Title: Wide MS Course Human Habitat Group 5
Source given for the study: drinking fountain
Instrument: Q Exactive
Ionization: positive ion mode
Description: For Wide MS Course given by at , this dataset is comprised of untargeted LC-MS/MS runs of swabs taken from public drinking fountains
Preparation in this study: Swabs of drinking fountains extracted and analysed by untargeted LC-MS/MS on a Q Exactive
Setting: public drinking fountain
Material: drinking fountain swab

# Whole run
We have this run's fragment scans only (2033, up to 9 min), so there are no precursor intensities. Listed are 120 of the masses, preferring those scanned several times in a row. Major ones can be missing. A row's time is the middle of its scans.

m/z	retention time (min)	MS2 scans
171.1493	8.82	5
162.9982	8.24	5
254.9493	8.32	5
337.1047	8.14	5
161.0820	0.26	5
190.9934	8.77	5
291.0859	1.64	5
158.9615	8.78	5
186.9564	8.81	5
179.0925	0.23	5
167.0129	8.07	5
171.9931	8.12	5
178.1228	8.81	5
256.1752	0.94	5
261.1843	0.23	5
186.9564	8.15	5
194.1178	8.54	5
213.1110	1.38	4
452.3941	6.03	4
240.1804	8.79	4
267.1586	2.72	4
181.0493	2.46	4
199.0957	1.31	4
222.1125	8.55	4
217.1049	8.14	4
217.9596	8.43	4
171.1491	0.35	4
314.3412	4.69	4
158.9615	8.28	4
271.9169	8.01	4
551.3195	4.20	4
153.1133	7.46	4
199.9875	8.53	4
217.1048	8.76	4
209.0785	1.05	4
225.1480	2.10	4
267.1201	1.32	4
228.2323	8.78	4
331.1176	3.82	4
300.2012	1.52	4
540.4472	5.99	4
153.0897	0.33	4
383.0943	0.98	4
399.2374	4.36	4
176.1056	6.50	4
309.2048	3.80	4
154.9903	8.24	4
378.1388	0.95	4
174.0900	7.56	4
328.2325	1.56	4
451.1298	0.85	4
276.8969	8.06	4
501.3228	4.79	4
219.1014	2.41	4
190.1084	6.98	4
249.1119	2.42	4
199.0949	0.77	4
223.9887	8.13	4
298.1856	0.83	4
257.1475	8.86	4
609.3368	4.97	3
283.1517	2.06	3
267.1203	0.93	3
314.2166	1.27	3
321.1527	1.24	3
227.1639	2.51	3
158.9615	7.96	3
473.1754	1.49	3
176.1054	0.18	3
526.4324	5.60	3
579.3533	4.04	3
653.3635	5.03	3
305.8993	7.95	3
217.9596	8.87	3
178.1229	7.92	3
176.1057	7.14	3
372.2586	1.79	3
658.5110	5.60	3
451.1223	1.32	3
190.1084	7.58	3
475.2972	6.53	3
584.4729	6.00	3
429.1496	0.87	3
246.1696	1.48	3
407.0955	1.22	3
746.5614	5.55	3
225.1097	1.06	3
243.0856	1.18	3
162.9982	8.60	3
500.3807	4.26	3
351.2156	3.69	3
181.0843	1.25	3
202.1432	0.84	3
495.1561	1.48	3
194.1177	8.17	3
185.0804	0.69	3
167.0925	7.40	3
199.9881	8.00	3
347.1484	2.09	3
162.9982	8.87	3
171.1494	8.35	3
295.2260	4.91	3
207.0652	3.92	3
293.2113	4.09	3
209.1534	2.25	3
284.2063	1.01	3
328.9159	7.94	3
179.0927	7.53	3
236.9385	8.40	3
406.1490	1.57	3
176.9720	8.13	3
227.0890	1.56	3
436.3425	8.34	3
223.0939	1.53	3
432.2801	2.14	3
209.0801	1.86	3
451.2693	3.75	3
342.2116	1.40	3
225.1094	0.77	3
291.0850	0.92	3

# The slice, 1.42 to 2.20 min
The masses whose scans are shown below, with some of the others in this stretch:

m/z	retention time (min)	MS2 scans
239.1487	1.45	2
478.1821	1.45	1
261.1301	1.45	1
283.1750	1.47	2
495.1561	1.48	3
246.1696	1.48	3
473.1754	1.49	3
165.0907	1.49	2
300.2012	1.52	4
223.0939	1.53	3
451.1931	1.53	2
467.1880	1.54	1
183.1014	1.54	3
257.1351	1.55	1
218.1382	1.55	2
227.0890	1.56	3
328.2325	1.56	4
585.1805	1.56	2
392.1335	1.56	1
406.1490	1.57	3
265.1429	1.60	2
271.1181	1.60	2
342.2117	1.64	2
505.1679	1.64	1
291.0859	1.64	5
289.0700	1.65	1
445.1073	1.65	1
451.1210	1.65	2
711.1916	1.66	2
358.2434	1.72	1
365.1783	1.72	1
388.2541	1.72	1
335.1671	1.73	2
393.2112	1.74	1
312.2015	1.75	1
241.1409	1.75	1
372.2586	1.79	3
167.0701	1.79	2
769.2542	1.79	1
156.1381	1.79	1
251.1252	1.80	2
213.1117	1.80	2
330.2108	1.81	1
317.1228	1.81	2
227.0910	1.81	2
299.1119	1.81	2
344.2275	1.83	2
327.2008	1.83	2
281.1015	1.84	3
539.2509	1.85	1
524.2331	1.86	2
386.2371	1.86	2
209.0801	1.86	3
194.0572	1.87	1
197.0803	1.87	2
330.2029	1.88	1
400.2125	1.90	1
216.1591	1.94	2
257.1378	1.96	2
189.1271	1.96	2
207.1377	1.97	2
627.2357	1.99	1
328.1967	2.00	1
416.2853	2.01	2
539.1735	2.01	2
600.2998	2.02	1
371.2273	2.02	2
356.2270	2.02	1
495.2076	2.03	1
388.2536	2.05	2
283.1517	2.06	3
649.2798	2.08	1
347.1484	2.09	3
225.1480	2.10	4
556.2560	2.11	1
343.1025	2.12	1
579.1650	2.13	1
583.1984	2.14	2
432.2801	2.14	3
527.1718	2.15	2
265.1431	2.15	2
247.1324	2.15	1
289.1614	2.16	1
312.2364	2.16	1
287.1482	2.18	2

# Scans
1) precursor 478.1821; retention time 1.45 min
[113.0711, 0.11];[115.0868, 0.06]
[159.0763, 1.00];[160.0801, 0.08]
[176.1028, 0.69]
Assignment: By mass alone: 159.0763 C6H11N2O3+, 115.0868 C5H11N2O+, 113.0711 C5H9N2O+.

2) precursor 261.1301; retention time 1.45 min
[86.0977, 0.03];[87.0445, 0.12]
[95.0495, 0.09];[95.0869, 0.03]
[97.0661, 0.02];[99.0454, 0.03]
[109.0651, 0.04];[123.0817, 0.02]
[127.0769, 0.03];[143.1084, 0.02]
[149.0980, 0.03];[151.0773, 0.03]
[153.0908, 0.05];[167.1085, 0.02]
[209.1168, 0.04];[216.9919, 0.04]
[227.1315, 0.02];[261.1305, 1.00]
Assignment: By mass alone: 109.0651 C7H9O+, 95.0495 C6H7O+.

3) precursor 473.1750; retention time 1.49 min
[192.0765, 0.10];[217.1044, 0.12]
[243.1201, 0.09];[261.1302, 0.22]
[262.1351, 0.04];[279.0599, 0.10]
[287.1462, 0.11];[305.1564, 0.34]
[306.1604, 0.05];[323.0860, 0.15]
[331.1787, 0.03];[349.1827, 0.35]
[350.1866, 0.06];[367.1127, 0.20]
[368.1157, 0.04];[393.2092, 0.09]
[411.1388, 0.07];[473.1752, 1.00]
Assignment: Precursor loses HPO3 to 393.2092. Fragments: 349.1827 C14H30NaO8+, 305.1564 C12H26NaO7+. C16H35NaO12P+; most likely C16H35O12P as [M+Na]+. No structure assigned. Estimated probability 0.81.
Structure candidates for C16H35O12P [M+Na]+, most likely first:
- O=P(O)(O)OCCOCCOCCOCCOCCOCCOCCOCCO (in silico) 0.14
- not listed 0.86

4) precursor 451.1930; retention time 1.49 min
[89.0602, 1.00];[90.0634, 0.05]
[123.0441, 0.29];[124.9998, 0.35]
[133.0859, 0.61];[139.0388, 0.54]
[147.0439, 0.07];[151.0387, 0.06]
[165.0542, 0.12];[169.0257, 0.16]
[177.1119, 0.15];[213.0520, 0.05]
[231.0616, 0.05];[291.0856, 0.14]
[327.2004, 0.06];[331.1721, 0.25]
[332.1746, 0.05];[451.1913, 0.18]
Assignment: Elutes with scan 3, and the two masses fit one molecule, C16H35O12P, as [M+Na]+ there and [M+H]+ here. So this ion is probably C16H36O12P+.
Structure candidates for C16H35O12P [M+H]+, most likely first:
- O=P(O)(O)OCCOCCOCCOCCOCCOCCOCCOCCO (in silico) 0.17
- not listed 0.83

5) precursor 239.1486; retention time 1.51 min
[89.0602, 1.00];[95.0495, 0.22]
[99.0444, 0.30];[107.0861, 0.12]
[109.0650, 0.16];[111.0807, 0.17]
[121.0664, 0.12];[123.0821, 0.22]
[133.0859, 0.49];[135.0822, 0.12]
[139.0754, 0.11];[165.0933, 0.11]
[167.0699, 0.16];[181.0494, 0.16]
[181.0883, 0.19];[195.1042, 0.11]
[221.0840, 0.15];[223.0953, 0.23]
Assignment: Peaks explained: 111.0807 C7H11O+, 99.0444 C5H7O2+, 95.0495 C6H7O+, 89.0602 C4H9O2+. [M+H]+ of C10H22O6; a weak lead is pentaethylene glycol, OCCOCCOCCOCCOCCO or something close to it. Estimated probability 0.58.
Structure candidates for C10H22O6 [M+H]+, most likely first:
- pentaethylene glycol, OCCOCCOCCOCCOCCO 0.43
- 4-[2-[2-(2-hydroxyethoxy)ethoxy]ethoxy]butane-1,3-diol, OCCOCCOCCOCC(O)CCO 0.05
- not listed 0.52

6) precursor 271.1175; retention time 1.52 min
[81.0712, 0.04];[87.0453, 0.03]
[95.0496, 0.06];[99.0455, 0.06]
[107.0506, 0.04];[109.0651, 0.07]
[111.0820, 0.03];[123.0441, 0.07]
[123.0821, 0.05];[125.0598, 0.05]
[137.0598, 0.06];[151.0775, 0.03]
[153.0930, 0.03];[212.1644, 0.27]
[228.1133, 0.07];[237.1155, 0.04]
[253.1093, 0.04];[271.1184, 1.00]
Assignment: Precursor loses C6H10O4 to 125.0598, C6H10O5 to 109.0651. Best ion formula, uncertain: C13H19O6+. This spectrum alone may not be enough to confirm it.

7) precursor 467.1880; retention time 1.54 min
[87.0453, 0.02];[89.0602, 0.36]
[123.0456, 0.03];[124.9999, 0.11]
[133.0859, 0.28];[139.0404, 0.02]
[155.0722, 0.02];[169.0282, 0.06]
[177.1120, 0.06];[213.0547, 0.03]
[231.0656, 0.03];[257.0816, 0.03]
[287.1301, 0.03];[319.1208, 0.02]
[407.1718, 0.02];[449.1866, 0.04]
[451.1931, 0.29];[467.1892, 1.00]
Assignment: Assigned product ions: 231.0656 C13H11O4+, 213.0547 C13H9O3+, 177.1120 C8H17O4+, 89.0602 C4H9O2+. C21H32NaO10+; most likely C21H32O10 as [M+Na]+. No structure assigned. Estimated probability 0.78.

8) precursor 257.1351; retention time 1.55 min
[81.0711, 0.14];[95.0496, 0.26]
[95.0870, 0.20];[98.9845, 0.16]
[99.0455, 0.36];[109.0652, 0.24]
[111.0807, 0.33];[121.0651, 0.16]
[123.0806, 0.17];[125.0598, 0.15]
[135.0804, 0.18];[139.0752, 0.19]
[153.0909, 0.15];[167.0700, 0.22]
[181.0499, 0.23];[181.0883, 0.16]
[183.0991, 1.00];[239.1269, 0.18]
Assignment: No confident match or formula.

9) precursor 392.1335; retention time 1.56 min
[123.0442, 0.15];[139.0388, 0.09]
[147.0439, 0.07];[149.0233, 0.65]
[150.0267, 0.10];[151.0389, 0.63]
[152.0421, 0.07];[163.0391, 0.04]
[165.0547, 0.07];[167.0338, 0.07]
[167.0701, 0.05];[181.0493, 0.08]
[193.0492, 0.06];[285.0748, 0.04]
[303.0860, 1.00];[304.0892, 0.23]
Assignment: Fragment formulas: 303.0860 C16H15O6+, 181.0493 C9H9O4+, 151.0389 C8H7O3+, 149.0233 C8H5O3+, 139.0388 C7H7O3+, 123.0442 C7H7O2+. C19H22NO8+; most likely C19H18O8 as [M+NH4]+. No structure assigned. Estimated probability 0.89.

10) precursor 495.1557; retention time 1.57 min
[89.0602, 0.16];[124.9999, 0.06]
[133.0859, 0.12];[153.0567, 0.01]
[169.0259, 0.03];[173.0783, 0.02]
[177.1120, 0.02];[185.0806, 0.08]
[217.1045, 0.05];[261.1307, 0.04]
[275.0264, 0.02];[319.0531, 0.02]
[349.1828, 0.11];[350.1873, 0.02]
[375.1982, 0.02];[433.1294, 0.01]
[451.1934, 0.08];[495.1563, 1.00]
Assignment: Comes out with scan 3, and together they fit one molecule, C16H35O12P, as [M+Na]+ there and [M+2Na-H]+ here. Going by this scan only: By mass alone: 89.0602 C4H9O2+.

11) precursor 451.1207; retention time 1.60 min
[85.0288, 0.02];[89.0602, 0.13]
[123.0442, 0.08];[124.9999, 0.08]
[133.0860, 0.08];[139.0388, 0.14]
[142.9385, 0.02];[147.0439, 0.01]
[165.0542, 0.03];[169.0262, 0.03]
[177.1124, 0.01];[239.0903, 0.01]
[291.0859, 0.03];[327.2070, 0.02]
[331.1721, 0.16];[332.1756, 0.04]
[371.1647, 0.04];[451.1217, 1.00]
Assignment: Precursor loses SO3 to 371.1647. By mass alone: 139.0388 C7H7O3+, 123.0442 C7H7O2+, 89.0602 C4H9O2+, 85.0288 C4H5O2+.

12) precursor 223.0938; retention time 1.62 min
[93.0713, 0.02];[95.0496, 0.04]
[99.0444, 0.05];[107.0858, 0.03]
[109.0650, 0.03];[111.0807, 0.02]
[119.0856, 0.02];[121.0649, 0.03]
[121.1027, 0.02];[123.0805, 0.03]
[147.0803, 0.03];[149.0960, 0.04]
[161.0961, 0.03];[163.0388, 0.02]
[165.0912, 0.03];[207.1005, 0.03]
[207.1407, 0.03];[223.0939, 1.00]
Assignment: Assigned product ions: 149.0960 C10H13O+, 107.0858 C8H11+, 99.0444 C5H7O2+, 95.0496 C6H7O+. C10H16NaO4+; most likely C10H16O4 as [M+Na]+. No structure assigned. Estimated probability 0.86.

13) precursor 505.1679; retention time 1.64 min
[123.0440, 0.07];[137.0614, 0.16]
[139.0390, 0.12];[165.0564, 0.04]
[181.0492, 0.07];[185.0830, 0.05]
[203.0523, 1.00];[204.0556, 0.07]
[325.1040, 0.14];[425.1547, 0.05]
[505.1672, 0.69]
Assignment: Precursor loses C6H12O6 to 325.1040. [M+Na]+ of C23H30O11; a weak lead is Hovetrichoside A, COc1cc(C(CO)C(OC2OC(CO)C(O)C(O)C2O)c2ccc(O)c(OC)c2)ccc1O or something close to it. Estimated probability 0.62. Likely class: Stilbenes.

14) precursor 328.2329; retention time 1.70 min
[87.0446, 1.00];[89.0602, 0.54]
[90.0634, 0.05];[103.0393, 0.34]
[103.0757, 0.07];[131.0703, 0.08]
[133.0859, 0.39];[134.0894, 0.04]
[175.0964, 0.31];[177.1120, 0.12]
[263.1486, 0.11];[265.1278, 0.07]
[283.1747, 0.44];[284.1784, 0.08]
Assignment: Precursor loses C2H7N to 283.1747. Fragments: 283.1747 C12H27O7+, 103.0393 C4H7O3+, 89.0602 C4H9O2+, 87.0446 C4H7O2+. C14H34NO7+; most likely C14H30O7 as [M+NH4]+. No structure assigned. Estimated probability 0.78. Likely class: Organooxygen compounds.

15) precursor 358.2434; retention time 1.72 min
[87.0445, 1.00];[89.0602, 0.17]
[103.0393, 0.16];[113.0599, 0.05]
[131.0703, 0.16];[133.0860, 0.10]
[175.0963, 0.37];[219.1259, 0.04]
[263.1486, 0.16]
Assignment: Best ion formula, uncertain: C15H36NO8+. This spectrum alone may not be enough to confirm it. Estimated probability 0.60.

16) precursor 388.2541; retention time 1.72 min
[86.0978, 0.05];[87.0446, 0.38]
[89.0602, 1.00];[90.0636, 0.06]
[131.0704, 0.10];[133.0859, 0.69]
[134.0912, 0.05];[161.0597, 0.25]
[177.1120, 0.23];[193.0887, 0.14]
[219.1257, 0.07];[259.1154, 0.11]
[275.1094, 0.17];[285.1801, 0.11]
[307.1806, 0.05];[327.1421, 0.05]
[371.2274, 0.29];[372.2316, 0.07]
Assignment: Precursor loses NH3 to 371.2274. Assigned product ions: 89.0602 C4H9O2+, 87.0446 C4H7O2+. Likely Octaethylene glycol, OCCOCCOCCOCCOCCOCCOCCOCCO or a close isomer (C16H34O9, [M+NH4]+). Estimated probability 0.89. Likely class: Organooxygen compounds.
Structure candidates for C16H34O9 [M+NH4]+, most likely first:
- Octaethylene glycol, OCCOCCOCCOCCOCCOCCOCCOCCO 0.44
- not listed 0.56

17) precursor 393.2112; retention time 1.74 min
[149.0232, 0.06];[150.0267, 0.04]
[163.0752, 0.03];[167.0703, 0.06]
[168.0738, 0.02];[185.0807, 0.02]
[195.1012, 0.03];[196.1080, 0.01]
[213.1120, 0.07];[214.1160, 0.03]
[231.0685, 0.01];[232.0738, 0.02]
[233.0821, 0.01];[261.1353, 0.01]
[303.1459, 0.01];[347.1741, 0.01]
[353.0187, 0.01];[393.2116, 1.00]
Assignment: [M+Na]+ of C16H34O9; best candidate, uncertain: Octaethylene glycol, OCCOCCOCCOCCOCCOCCOCCOCCO. Another ion of the same compound would help confirm this. Estimated probability 0.66.

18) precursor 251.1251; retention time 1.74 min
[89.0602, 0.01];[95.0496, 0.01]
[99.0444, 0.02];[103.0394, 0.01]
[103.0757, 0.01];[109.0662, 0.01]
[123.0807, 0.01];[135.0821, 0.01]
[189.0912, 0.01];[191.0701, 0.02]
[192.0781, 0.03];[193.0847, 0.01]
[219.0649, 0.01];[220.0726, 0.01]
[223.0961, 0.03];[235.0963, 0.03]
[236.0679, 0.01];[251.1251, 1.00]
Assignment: Fragment formulas: 123.0807 C8H11O+, 99.0444 C5H7O2+, 95.0496 C6H7O+, 89.0602 C4H9O2+. C12H20NaO4+; most likely C12H20O4 as [M+Na]+. No structure assigned.

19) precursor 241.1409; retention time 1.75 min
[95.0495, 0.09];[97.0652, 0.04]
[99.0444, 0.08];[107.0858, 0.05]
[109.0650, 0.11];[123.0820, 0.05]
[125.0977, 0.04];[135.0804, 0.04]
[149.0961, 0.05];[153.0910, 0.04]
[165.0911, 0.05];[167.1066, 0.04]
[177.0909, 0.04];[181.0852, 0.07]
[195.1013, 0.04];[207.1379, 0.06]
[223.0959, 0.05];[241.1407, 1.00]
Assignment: Unknown.

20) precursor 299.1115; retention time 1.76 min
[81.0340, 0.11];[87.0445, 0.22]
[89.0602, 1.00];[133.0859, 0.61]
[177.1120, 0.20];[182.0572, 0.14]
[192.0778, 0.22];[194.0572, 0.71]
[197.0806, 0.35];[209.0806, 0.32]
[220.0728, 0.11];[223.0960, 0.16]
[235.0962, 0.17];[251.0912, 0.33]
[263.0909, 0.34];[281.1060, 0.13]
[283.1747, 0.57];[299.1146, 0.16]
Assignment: Precursor loses 2 H2O to 263.0909, CH2O2 + H2O to 235.0962. Assigned product ions: 197.0806 C10H13O4+, 89.0602 C4H9O2+. C14H19O7+; most likely C14H18O7 as [M+H]+. No structure assigned. Estimated probability 0.82.

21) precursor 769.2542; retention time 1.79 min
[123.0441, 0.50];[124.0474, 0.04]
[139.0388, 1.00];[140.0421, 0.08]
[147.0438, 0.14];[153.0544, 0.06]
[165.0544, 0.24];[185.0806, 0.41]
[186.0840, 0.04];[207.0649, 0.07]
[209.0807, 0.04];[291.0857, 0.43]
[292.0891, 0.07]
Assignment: Assigned product ions: 291.0857 C15H15O6+, 185.0806 C9H13O4+, 165.0544 C9H9O3+, 147.0438 C9H7O2+, 139.0388 C7H7O3+, 123.0441 C7H7O2+. Best ion formula, uncertain: C35H45O19+. Estimated probability 0.67.

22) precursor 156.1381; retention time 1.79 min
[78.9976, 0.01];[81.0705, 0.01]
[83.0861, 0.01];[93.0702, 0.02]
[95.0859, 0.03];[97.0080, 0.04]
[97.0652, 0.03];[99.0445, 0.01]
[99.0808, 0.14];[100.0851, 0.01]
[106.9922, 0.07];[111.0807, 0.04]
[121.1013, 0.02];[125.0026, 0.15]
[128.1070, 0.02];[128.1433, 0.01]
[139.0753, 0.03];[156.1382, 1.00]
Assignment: Precursor loses C2H4 to 128.1070, H2O + NH3 to 121.1013, C2H7N to 111.0807, C3H9N to 97.0652. Assigned product ions: 111.0807 C7H11O+, 99.0808 C6H11O+. The ion is C9H18NO+. Estimated probability 0.94.

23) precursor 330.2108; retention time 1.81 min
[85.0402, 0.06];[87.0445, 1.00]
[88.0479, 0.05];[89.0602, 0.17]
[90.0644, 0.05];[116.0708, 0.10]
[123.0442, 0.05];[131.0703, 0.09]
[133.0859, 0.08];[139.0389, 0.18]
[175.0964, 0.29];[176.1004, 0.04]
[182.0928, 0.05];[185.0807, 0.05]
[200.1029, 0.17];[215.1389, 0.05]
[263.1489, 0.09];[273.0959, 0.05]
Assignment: By mass alone: 131.0703 C6H11O3+, 116.0708 C5H10NO2+, 89.0602 C4H9O2+, 87.0445 C4H7O2+, 85.0402 C3H5N2O+.

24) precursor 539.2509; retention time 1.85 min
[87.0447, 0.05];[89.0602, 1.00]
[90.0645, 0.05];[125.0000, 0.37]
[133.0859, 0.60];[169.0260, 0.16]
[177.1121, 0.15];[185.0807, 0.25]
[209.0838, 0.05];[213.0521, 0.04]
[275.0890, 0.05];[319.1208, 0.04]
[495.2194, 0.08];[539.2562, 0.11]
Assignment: By mass alone: 89.0602 C4H9O2+, 87.0447 C4H7O2+.

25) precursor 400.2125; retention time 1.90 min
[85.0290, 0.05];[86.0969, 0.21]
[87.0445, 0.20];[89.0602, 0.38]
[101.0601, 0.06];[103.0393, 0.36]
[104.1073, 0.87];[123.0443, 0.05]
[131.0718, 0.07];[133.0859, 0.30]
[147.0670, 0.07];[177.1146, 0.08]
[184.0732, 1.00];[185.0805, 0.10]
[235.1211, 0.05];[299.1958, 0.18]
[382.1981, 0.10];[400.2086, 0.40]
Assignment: By mass alone: 104.1073 C5H14NO+, 103.0393 C4H7O3+, 89.0602 C4H9O2+, 87.0445 C4H7O2+, 86.0969 C5H12N+.

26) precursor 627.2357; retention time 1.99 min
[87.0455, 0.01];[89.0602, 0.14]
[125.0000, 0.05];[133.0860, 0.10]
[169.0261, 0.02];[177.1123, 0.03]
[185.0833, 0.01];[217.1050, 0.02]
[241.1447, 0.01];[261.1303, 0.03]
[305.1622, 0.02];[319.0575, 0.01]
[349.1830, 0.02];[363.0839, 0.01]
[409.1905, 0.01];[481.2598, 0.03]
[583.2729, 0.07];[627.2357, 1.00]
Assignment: By mass alone: 89.0602 C4H9O2+.

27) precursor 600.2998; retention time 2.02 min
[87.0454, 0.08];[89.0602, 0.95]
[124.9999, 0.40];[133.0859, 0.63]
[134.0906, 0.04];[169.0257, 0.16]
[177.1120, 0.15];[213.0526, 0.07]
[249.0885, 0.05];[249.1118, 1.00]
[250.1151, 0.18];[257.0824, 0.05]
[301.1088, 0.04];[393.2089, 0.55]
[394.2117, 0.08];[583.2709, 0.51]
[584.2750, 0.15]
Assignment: C22H51NO15P+; most likely C22H47O15P as [M+NH4]+. No structure assigned. Estimated probability 0.74. Likely class: Organic phosphoric acids and derivatives. A better scan would help confirm this.
Structure candidates for C22H47O15P [M+NH4]+, most likely first:
- O=P(O)(O)OCCOCCOCCOCCOCCOCCOCCOCCOCCOCCOCCO (in silico) 0.14
- not listed 0.86

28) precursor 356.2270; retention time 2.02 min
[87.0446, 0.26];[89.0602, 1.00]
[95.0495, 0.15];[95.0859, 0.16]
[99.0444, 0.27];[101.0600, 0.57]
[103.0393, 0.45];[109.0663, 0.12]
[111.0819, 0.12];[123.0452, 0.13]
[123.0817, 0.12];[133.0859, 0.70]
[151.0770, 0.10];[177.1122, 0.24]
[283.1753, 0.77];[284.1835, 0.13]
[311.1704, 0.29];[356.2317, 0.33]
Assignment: Precursor loses C2H7N to 311.1704. C15H34NO8+; most likely C15H30O8 as [M+NH4]+. No structure assigned. A better scan would help confirm this. Estimated probability 0.76.

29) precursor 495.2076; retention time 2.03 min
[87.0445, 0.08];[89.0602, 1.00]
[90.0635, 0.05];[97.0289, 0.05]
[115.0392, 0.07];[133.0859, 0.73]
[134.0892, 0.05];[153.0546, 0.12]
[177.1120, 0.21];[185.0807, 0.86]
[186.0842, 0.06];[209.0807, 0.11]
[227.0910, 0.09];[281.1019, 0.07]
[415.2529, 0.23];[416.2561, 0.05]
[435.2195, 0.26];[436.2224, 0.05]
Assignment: Precursor loses SO3 to 415.2529. C18H39O13S+; most likely C18H38O13S as [M+H]+. No structure assigned. Estimated probability 0.85. Likely class: Organic sulfuric acids and derivatives. A better scan would help confirm this.
Structure candidates for C18H38O13S [M+H]+, most likely first:
- O=S(=O)(O)OCCOCCOCCOCCOCCOCCOCCOCCOCCO 0.42
- not listed 0.58

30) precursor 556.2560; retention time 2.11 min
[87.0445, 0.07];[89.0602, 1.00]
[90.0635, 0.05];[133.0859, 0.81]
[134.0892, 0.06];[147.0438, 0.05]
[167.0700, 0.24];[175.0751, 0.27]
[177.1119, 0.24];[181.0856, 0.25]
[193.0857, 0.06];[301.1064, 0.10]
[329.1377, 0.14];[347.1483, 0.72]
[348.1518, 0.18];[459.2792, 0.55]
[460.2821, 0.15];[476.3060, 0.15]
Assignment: By mass alone: 89.0602 C4H9O2+, 87.0445 C4H7O2+.

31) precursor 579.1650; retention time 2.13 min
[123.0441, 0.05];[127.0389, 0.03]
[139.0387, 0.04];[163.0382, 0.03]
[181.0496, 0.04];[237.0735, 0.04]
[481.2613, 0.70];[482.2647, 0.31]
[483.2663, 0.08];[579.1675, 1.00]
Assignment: Best ion formula, uncertain: C25H32NaO14+. Some main peaks are unassigned, so the spectrum may be mixed.

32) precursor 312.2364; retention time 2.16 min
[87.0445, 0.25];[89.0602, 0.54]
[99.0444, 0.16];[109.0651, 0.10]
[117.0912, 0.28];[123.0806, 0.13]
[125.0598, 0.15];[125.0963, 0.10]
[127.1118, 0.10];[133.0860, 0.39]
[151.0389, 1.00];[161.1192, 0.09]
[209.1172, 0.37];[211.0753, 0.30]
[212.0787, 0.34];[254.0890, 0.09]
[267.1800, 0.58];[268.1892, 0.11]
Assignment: Precursor loses C2H7N to 267.1800. Assigned ions: 267.1800 C12H27O6+, 117.0912 C6H13O2+, 89.0602 C4H9O2+. C14H34NO6+; most likely C14H30O6 as [M+NH4]+. No structure assigned. Estimated probability 0.82.

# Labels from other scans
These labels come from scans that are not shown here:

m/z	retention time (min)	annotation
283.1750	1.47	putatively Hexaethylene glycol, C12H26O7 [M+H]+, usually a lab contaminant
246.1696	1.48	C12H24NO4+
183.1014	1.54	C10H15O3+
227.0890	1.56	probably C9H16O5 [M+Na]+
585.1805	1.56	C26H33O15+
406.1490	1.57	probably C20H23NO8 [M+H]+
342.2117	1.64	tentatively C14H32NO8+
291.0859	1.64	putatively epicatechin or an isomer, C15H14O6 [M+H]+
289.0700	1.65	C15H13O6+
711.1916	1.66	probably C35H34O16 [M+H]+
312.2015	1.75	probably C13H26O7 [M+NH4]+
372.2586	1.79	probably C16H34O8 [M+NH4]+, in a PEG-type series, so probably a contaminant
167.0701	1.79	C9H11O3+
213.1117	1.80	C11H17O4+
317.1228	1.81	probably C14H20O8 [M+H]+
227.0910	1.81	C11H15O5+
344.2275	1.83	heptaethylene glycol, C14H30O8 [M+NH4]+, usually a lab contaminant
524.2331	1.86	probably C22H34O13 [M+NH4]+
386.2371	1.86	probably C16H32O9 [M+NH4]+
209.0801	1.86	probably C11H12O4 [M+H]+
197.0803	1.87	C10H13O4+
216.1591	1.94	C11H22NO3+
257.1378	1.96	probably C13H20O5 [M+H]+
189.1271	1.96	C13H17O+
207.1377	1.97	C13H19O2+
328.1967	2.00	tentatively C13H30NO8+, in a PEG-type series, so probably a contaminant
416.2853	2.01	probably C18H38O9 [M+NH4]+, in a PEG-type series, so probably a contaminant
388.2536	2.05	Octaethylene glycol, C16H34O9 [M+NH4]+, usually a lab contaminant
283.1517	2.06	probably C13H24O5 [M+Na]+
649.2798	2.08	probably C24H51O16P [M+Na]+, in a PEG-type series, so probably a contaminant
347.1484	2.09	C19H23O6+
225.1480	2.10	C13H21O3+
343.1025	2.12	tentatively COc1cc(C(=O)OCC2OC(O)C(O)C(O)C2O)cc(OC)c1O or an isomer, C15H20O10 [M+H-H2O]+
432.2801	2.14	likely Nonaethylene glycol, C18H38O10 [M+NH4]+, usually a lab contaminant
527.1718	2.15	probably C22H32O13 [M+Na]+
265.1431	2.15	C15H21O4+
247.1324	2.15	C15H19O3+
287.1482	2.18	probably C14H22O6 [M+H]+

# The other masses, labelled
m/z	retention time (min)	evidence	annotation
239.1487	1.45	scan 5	tentatively pentaethylene glycol or an isomer, C10H22O6 [M+H]+, usually a lab contaminant
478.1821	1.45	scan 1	no label
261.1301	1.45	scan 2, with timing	probably [M+Na]+ of the molecule that gives 239.1487 (tentatively pentaethylene glycol or an isomer), usually a lab contaminant
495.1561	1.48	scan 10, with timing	probably [M+2Na-H]+ of the molecule that gives 451.1931 (C16H35O12P)
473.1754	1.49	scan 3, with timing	probably [M+Na]+ of the molecule that gives 451.1931 (C16H35O12P)
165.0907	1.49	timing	probably [M+H-2H2O]+ of the molecule that gives 223.0939 (C10H16O4)
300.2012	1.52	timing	probably [M+NH4]+ of the molecule that gives 283.1750 (putatively Hexaethylene glycol), usually a lab contaminant
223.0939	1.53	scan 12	probably C10H16O4 [M+Na]+
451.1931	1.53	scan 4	probably C16H35O12P [M+H]+
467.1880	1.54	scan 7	probably C21H32O10 [M+Na]+
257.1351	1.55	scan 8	no label
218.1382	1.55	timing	probably [M+NH4]+ of the molecule that gives 223.0939 (C10H16O4)
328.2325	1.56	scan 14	probably C14H30O7 [M+NH4]+, in a PEG-type series, so probably a contaminant
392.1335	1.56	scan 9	probably C19H18O8 [M+NH4]+
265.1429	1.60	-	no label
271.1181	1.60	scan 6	tentatively C13H19O6+
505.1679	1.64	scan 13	tentatively Hovetrichoside A or an isomer, C23H30O11 [M+Na]+
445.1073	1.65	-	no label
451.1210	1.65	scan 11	no label
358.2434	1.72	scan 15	tentatively C15H36NO8+
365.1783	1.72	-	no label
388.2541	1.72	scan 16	likely Octaethylene glycol or an isomer, C16H34O9 [M+NH4]+, usually a lab contaminant
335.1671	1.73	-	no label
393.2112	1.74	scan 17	tentatively Octaethylene glycol, C16H34O9 [M+Na]+, usually a lab contaminant
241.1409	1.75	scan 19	no label
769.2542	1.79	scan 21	tentatively C35H45O19+
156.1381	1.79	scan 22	C9H18NO+
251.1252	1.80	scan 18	probably C12H20O4 [M+Na]+
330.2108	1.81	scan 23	no label
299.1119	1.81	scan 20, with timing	probably [M+H-H2O]+ of the molecule that gives 317.1228 (C14H20O8)
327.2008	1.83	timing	probably [M+H]+ of the molecule that gives 344.2275 (heptaethylene glycol), usually a lab contaminant
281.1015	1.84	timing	probably [M+H-2H2O]+ of the molecule that gives 317.1228 (C14H20O8)
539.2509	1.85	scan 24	no label
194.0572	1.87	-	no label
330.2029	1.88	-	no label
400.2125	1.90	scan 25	no label
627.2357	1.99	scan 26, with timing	probably [M+2Na-H]+ of the molecule that gives 600.2998 (C22H47O15P)
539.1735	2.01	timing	probably [M+2Na-H]+ of the molecule that gives 495.2076 (C18H38O13S)
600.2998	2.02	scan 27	probably C22H47O15P [M+NH4]+
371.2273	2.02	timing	probably [M+H]+ of the molecule that gives 388.2536 (Octaethylene glycol), usually a lab contaminant
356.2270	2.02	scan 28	probably C15H30O8 [M+NH4]+
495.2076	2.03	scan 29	probably C18H38O13S [M+H]+
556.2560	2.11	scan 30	no label
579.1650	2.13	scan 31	tentatively C25H32NaO14+ (the spectrum may be mixed)
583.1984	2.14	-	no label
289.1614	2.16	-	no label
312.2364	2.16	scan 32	probably C14H30O6 [M+NH4]+

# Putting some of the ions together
- At 1.45 min, 2 masses probably come from one molecule, tentatively pentaethylene glycol or an isomer (C10H22O6), usually a lab contaminant: 239.1487 [M+H]+ and 261.1301 [M+Na]+.
- At 1.47 min, 2 masses probably come from one molecule, putatively Hexaethylene glycol (C12H26O7), usually a lab contaminant: 283.1750 [M+H]+ and 300.2012 [M+NH4]+.
- At 1.53 min, 3 masses probably come from one molecule, C10H16O4: 223.0939 [M+Na]+, 218.1382 [M+NH4]+ and 165.0907 [M+H-2H2O]+.
- At 1.53 min, 3 masses probably come from one molecule, C16H35O12P: 451.1931 [M+H]+, 473.1754 [M+Na]+ and 495.1561 [M+2Na-H]+.
- At 1.81 min, 3 masses probably come from one molecule, C14H20O8: 317.1228 [M+H]+, 299.1119 [M+H-H2O]+ and 281.1015 [M+H-2H2O]+.
- At 1.83 min, 2 masses probably come from one molecule, heptaethylene glycol (C14H30O8), usually a lab contaminant: 344.2275 [M+NH4]+ and 327.2008 [M+H]+.
- At 2.02 min, 2 masses probably come from one molecule, C22H47O15P: 600.2998 [M+NH4]+ and 627.2357 [M+2Na-H]+.
- At 2.03 min, 2 masses probably come from one molecule, C18H38O13S: 495.2076 [M+H]+ and 539.1735 [M+2Na-H]+.
- At 2.05 min, 2 masses probably come from one molecule, Octaethylene glycol (C16H34O9), usually a lab contaminant: 388.2536 [M+NH4]+ and 371.2273 [M+H]+.